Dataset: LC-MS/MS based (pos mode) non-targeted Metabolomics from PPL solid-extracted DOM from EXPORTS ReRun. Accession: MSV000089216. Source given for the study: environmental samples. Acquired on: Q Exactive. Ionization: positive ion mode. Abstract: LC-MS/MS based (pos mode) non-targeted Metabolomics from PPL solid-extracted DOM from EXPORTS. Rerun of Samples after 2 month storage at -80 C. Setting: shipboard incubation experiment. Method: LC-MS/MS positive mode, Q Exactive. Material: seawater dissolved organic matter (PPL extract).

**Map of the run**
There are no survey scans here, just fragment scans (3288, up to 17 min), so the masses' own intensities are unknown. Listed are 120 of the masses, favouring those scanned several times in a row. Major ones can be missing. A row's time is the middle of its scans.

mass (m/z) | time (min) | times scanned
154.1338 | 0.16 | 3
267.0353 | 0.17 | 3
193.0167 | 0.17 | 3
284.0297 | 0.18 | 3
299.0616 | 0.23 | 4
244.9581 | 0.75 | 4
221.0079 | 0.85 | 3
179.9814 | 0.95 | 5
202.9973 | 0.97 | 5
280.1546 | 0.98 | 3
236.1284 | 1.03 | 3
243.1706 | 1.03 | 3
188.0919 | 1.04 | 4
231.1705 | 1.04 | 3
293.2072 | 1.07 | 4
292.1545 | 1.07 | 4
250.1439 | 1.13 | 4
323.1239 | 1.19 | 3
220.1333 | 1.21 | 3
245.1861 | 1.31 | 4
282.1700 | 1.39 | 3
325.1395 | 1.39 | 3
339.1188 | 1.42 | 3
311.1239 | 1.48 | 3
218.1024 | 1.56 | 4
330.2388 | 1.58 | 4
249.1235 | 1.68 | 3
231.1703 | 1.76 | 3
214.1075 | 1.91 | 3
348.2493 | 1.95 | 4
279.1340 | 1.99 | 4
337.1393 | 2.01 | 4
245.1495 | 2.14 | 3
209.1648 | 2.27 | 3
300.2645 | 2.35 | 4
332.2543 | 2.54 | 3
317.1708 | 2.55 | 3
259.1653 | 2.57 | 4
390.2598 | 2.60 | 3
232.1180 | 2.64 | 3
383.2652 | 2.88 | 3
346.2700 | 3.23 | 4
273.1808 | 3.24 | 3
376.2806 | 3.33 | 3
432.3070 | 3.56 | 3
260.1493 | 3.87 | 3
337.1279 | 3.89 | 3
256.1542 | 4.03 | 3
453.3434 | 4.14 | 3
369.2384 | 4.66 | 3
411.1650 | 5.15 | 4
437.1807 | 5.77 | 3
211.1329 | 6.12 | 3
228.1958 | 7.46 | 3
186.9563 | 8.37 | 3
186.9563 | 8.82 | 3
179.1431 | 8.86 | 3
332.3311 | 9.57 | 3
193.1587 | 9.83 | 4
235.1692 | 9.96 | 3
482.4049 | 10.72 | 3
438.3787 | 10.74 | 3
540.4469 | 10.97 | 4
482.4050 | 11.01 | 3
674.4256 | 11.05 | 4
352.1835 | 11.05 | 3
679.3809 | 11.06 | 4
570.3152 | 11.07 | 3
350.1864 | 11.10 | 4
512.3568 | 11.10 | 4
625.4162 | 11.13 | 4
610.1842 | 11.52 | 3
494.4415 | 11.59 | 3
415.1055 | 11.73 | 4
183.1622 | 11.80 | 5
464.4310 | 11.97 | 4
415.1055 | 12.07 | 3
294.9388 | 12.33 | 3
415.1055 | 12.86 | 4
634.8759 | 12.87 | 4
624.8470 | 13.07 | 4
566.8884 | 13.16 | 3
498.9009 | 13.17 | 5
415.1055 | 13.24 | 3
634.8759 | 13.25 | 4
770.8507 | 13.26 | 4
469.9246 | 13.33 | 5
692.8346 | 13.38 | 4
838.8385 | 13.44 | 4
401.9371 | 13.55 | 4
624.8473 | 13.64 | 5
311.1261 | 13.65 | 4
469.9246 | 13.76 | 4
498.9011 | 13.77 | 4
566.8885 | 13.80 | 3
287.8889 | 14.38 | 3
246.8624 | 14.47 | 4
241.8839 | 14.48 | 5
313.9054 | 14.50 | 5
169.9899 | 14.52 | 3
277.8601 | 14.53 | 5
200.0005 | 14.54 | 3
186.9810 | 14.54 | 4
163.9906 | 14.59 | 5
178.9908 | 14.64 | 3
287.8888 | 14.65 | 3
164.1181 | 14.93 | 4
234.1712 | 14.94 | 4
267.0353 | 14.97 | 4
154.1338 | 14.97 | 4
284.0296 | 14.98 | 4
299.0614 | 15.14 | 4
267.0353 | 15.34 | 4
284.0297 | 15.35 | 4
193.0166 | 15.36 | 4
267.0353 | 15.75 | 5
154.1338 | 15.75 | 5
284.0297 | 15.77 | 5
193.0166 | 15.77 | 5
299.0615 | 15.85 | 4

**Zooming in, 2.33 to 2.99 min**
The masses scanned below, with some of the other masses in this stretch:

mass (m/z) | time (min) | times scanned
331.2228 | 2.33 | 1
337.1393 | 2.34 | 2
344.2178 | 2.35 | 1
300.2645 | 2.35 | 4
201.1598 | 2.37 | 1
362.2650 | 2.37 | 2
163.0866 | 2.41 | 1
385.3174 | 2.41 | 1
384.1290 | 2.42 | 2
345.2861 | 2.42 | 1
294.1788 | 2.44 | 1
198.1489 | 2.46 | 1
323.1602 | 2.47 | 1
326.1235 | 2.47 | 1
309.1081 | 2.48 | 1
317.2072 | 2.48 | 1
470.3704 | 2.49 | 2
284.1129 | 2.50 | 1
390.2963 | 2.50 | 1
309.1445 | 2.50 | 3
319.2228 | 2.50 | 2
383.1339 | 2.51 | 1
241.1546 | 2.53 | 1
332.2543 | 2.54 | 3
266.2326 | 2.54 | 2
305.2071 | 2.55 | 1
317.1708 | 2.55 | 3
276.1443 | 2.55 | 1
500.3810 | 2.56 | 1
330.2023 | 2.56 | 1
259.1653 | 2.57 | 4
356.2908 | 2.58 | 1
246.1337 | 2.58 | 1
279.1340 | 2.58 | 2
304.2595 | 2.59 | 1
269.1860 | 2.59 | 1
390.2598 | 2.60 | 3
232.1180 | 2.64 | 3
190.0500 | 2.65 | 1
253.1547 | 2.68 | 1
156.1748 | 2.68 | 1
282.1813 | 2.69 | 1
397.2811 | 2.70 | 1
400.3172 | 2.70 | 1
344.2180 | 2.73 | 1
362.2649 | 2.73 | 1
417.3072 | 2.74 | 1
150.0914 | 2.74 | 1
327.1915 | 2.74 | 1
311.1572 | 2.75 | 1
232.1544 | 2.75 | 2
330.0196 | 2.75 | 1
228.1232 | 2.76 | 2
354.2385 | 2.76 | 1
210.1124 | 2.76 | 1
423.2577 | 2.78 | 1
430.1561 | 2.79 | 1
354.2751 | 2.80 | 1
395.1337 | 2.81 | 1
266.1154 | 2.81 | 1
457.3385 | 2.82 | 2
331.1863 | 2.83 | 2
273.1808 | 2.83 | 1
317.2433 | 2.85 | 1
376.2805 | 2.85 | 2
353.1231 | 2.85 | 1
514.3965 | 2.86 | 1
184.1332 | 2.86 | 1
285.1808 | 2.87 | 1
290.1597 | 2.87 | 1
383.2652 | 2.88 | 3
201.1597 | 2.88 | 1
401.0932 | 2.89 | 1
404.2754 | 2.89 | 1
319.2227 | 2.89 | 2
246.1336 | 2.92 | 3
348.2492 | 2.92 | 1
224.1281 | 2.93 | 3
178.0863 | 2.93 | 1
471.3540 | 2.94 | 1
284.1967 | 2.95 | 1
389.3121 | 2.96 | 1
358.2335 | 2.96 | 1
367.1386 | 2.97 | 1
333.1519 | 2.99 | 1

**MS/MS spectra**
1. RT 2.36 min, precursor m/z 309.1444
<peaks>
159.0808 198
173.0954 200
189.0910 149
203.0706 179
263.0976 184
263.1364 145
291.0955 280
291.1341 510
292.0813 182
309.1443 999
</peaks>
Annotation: Precursor loses H2O to 291.1341. Tentative composition C15H21N2O5+.

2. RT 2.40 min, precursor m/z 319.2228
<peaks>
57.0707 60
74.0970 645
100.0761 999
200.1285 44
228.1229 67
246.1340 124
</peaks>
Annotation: By mass alone: 100.0761 C5H10NO+, 74.0970 C4H12N+. Formula candidates: C15H31N2O5+ 0.66. Top candidate: [M+H]+ of C15H30N2O5. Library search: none.

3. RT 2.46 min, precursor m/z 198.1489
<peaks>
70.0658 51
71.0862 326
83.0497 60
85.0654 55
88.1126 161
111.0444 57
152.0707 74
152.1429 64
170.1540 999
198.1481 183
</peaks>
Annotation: Ion formula C11H20NO2+; adduct and structure open.

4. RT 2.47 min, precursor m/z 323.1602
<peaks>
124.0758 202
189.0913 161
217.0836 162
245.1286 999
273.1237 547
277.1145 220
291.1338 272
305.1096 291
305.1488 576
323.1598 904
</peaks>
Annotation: Precursor loses CH4O to 291.1338. Tentative composition C16H23N2O5+.

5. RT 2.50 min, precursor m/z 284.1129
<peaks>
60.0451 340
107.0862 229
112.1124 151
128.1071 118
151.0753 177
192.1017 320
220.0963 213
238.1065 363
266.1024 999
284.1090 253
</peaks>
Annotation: Ion C13H18NO6+, likely [M+H]+ of C13H17NO6; structure open.

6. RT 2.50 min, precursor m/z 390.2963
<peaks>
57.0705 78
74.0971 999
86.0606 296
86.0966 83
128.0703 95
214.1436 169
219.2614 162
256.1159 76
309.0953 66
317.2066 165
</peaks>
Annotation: Tentative composition C19H40N3O5+. Another ion of the same compound would help confirm this.

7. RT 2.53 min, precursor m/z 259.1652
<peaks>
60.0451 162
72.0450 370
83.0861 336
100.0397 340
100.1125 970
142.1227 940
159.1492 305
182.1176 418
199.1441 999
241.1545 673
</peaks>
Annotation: Ion formula C12H23N2O4+; adduct and structure open.

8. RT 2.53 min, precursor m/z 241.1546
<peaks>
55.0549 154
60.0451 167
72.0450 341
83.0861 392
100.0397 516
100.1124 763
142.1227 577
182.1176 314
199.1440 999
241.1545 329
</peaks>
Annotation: Ion formula C12H21N2O3+; adduct and structure open.

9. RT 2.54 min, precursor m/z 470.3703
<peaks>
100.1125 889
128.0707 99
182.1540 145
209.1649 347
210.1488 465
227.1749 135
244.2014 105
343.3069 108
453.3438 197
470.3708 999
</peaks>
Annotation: Ion C24H48N5O4+, likely [M+H]+ of C24H47N5O4; structure open.

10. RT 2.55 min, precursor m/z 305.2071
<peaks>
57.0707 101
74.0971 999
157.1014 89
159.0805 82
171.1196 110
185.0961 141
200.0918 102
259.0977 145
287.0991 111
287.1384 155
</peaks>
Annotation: By mass alone: 74.0971 C4H12N+. Formula candidates: C14H29N2O5+ 0.10. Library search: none.

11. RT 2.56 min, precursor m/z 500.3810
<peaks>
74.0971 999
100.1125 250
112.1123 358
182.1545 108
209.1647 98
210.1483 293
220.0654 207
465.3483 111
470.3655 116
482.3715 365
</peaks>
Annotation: Precursor loses H2O to 482.3715. By mass alone: 112.1123 C7H14N+, 100.1125 C6H14N+, 74.0971 C4H12N+. No confident formula. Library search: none.

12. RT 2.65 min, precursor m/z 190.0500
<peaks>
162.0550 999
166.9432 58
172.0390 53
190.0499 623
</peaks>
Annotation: Precursor loses CO to 162.0550. [M+H]+ of C10H7NO3; best candidate, uncertain: Kynurenic acid, O=C(O)c1cc(=O)c2ccccc2[nH]1.
Ranked candidates for C10H7NO3 [M+H]+:
52% Kynurenic acid, O=C(O)c1cc(=O)c2ccccc2[nH]1
6% 8-hydroxy-2-quinolinecarboxylic acid, O=C(O)c1ccc2cccc(O)c2n1
42% not listed

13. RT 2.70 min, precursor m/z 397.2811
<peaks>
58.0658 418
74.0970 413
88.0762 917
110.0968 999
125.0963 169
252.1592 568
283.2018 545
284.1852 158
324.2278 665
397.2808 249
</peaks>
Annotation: By mass alone: 125.0963 C8H13O+, 110.0968 C7H12N+, 88.0762 C4H10NO+, 74.0970 C4H12N+. No confident formula. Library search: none.

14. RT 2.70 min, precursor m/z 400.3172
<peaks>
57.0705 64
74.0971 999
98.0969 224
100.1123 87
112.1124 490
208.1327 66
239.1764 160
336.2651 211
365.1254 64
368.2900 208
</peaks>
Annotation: By mass alone: 112.1124 C7H14N+, 100.1123 C6H14N+, 98.0969 C6H12N+, 74.0971 C4H12N+, 57.0705 C4H9+. Formula candidates: C21H42N3O4+ 0.37. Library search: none.

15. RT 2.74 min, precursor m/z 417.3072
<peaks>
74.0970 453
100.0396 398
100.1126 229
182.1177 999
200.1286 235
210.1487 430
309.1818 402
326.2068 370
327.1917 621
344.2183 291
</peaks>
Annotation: By mass alone: 100.1126 C6H14N+, 100.0396 C4H6NO2+, 74.0970 C4H12N+. No confident formula. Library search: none.

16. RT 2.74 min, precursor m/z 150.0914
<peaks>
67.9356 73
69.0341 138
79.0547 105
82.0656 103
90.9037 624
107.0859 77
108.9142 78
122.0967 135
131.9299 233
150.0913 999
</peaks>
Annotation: Precursor loses CO to 122.0967, HNCO to 107.0859. Tentative composition C9H12NO+.

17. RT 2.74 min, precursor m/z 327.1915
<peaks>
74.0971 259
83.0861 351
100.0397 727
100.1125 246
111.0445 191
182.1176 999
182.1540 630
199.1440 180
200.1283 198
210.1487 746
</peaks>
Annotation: Tentative composition C16H27N2O5+.

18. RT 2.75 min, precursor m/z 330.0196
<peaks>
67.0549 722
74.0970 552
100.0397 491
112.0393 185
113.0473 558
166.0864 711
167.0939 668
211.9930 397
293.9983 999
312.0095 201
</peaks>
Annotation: Precursor loses H2O to 312.0095, 2 H2O to 293.9983. By mass alone: 112.0393 C5H6NO2+, 100.0397 C4H6NO2+, 74.0970 C4H12N+, 67.0549 C5H7+. Formula candidates: C12H13NO6PS+ 0.85. Top candidate: [M+H]+ of C12H12NO6PS. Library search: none.

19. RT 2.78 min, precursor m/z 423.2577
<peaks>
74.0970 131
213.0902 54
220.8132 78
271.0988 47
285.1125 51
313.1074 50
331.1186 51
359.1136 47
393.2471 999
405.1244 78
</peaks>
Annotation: Precursor loses CH2O to 393.2471. By mass alone: 74.0970 C4H12N+. No confident formula. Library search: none.

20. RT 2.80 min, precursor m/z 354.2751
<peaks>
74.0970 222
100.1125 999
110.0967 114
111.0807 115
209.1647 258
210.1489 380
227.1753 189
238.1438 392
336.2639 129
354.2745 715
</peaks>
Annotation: Ion C19H36N3O3+, likely [M+H]+ of C19H35N3O3; structure open.

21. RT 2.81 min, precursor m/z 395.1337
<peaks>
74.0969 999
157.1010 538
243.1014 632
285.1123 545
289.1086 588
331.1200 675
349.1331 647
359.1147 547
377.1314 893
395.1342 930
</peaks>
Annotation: Precursor loses 2 H2O to 359.1147. Ion C19H23O9+, likely [M+H]+ of C19H22O9; structure open.

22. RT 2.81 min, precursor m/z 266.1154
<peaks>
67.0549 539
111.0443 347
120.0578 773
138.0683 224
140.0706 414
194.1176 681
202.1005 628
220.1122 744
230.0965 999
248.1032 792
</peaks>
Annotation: Precursor loses CH2O2 + H2O to 202.1005, C6H10O4 to 120.0578. By mass alone: 140.0706 C7H10NO2+, 111.0443 C6H7O2+, 67.0549 C5H7+. No confident formula. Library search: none.

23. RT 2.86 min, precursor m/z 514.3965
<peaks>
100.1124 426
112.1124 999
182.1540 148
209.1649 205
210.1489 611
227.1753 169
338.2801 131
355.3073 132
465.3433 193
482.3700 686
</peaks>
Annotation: By mass alone: 112.1124 C7H14N+, 100.1124 C6H14N+. No confident formula. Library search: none.

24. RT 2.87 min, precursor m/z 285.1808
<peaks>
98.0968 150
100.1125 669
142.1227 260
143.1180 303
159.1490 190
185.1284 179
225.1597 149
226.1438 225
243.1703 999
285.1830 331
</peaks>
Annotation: Ion C14H25N2O4+, likely [M+H]+ of C14H24N2O4; structure open.

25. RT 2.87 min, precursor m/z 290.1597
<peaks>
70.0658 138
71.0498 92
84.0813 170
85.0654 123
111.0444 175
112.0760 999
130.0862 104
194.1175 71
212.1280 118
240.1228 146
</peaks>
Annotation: Ion C13H24NO6+, likely [M+H]+ of C13H23NO6; structure open.

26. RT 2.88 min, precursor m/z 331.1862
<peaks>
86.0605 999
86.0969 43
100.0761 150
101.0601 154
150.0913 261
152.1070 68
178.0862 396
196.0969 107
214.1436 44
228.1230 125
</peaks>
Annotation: Ion C15H27N2O6+, likely [M+H]+ of C15H26N2O6; structure open. Class: Carboxylic acids and derivatives.
Ranked candidates for C15H26N2O6 [M+H]+:
10% O=C(O)CCCNC(=O)CCCCCC(=O)NCCCC(=O)O
90% not listed

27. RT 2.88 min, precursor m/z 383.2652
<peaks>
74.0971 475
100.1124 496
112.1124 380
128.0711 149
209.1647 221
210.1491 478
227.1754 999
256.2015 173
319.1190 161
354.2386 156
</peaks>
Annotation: Ion C19H35N4O4+, likely [M+H]+ of C19H34N4O4; structure open. A better scan would help confirm this.

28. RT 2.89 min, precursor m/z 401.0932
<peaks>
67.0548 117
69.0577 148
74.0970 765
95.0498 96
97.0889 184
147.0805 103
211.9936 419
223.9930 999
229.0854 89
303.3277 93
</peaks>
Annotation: By mass alone: 147.0805 C10H11O+, 95.0498 C6H7O+, 74.0970 C4H12N+, 67.0548 C5H7+. No confident formula. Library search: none.

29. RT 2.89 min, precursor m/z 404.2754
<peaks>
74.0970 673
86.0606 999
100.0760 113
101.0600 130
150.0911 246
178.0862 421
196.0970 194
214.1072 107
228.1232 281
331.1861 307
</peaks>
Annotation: Tentative composition C19H38N3O6+. Another ion of the same compound would help confirm this.

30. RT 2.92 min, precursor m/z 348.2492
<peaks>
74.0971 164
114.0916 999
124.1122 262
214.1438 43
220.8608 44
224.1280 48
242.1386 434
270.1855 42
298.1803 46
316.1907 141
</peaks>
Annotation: Tentative composition C16H34N3O5+. Another ion of the same compound would help confirm this.

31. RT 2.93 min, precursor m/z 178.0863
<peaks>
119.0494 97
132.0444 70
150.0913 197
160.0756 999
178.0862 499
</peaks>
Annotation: Ion formula C10H12NO2+; adduct and structure open.

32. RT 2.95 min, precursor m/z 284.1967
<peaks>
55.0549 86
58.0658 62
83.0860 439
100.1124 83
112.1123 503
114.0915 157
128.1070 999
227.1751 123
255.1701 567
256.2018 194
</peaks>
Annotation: Precursor loses CO to 256.2018. Tentative composition C14H26N3O3+.

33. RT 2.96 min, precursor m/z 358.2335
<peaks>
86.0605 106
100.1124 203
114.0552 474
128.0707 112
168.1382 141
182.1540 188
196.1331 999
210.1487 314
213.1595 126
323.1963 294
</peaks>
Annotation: Ion C17H32N3O5+, likely [M+H]+ of C17H31N3O5; structure open.

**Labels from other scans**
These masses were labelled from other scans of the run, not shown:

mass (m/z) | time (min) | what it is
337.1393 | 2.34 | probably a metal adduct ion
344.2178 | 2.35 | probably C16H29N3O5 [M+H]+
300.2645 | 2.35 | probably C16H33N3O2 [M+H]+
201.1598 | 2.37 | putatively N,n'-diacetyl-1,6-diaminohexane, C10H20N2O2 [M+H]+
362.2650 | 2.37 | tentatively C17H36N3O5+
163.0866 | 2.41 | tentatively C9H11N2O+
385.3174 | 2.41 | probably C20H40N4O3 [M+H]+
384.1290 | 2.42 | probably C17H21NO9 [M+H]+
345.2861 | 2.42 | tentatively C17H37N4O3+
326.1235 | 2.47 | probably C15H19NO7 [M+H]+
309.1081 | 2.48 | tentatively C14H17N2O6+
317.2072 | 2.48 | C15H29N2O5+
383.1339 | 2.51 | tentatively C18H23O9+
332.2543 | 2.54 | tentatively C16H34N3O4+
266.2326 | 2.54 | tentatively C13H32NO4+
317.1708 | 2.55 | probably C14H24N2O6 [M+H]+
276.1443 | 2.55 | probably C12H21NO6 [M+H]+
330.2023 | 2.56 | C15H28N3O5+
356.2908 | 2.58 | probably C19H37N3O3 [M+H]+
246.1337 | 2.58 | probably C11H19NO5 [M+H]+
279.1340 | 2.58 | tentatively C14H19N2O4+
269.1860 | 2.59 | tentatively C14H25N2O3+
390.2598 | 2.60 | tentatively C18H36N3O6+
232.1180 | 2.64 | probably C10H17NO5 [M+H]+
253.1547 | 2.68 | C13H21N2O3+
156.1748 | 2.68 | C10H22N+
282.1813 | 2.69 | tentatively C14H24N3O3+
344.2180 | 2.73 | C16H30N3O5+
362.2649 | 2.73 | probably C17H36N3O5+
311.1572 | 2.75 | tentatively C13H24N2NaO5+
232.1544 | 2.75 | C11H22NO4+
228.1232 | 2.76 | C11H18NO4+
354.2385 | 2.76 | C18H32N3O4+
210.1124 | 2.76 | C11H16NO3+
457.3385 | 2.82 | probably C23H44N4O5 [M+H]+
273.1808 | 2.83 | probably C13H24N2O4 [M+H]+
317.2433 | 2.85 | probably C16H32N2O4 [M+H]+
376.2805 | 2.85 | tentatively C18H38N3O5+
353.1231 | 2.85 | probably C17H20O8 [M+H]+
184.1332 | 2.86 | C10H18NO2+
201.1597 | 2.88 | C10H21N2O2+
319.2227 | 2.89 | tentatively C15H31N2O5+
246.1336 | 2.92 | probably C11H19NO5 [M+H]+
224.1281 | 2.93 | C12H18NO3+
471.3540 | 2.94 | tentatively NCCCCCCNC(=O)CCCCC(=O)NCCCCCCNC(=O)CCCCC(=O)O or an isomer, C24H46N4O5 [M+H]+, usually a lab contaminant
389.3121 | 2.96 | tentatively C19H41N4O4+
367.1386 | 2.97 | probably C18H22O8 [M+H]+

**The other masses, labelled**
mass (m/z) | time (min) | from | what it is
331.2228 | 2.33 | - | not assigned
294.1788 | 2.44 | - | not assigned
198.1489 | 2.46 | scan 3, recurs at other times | C11H20NO2+ (perhaps background, or a peak's tail)
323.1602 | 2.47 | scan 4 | tentatively C16H23N2O5+
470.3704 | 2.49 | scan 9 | probably C24H47N5O4 [M+H]+
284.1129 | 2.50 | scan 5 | probably C13H17NO6 [M+H]+
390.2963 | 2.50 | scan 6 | tentatively C19H40N3O5+
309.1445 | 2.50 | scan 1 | tentatively C15H21N2O5+
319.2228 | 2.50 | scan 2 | not assigned
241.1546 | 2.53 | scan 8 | C12H21N2O3+
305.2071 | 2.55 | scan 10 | not assigned
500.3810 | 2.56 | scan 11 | not assigned
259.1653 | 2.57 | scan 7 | C12H23N2O4+
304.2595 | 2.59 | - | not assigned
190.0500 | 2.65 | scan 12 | tentatively Kynurenic acid, C10H7NO3 [M+H]+
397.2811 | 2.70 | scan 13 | not assigned
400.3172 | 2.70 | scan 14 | not assigned
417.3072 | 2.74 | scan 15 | not assigned
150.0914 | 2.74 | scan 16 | tentatively C9H12NO+
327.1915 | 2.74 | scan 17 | tentatively C16H27N2O5+
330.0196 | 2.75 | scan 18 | not assigned
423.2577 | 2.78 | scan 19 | not assigned
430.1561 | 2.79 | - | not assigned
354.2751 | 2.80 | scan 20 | probably C19H35N3O3 [M+H]+
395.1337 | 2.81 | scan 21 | probably C19H22O9 [M+H]+
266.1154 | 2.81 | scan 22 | not assigned
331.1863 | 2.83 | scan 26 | probably C15H26N2O6 [M+H]+
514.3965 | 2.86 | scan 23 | not assigned
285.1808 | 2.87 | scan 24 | probably C14H24N2O4 [M+H]+
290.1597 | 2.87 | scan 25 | probably C13H23NO6 [M+H]+
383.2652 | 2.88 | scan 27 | probably C19H34N4O4 [M+H]+
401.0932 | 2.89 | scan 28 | not assigned
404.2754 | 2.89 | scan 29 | tentatively C19H38N3O6+
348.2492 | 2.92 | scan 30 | tentatively C16H34N3O5+
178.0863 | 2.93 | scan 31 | C10H12NO2+
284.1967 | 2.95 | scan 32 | tentatively C14H26N3O3+
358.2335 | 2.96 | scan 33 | probably C17H31N3O5 [M+H]+
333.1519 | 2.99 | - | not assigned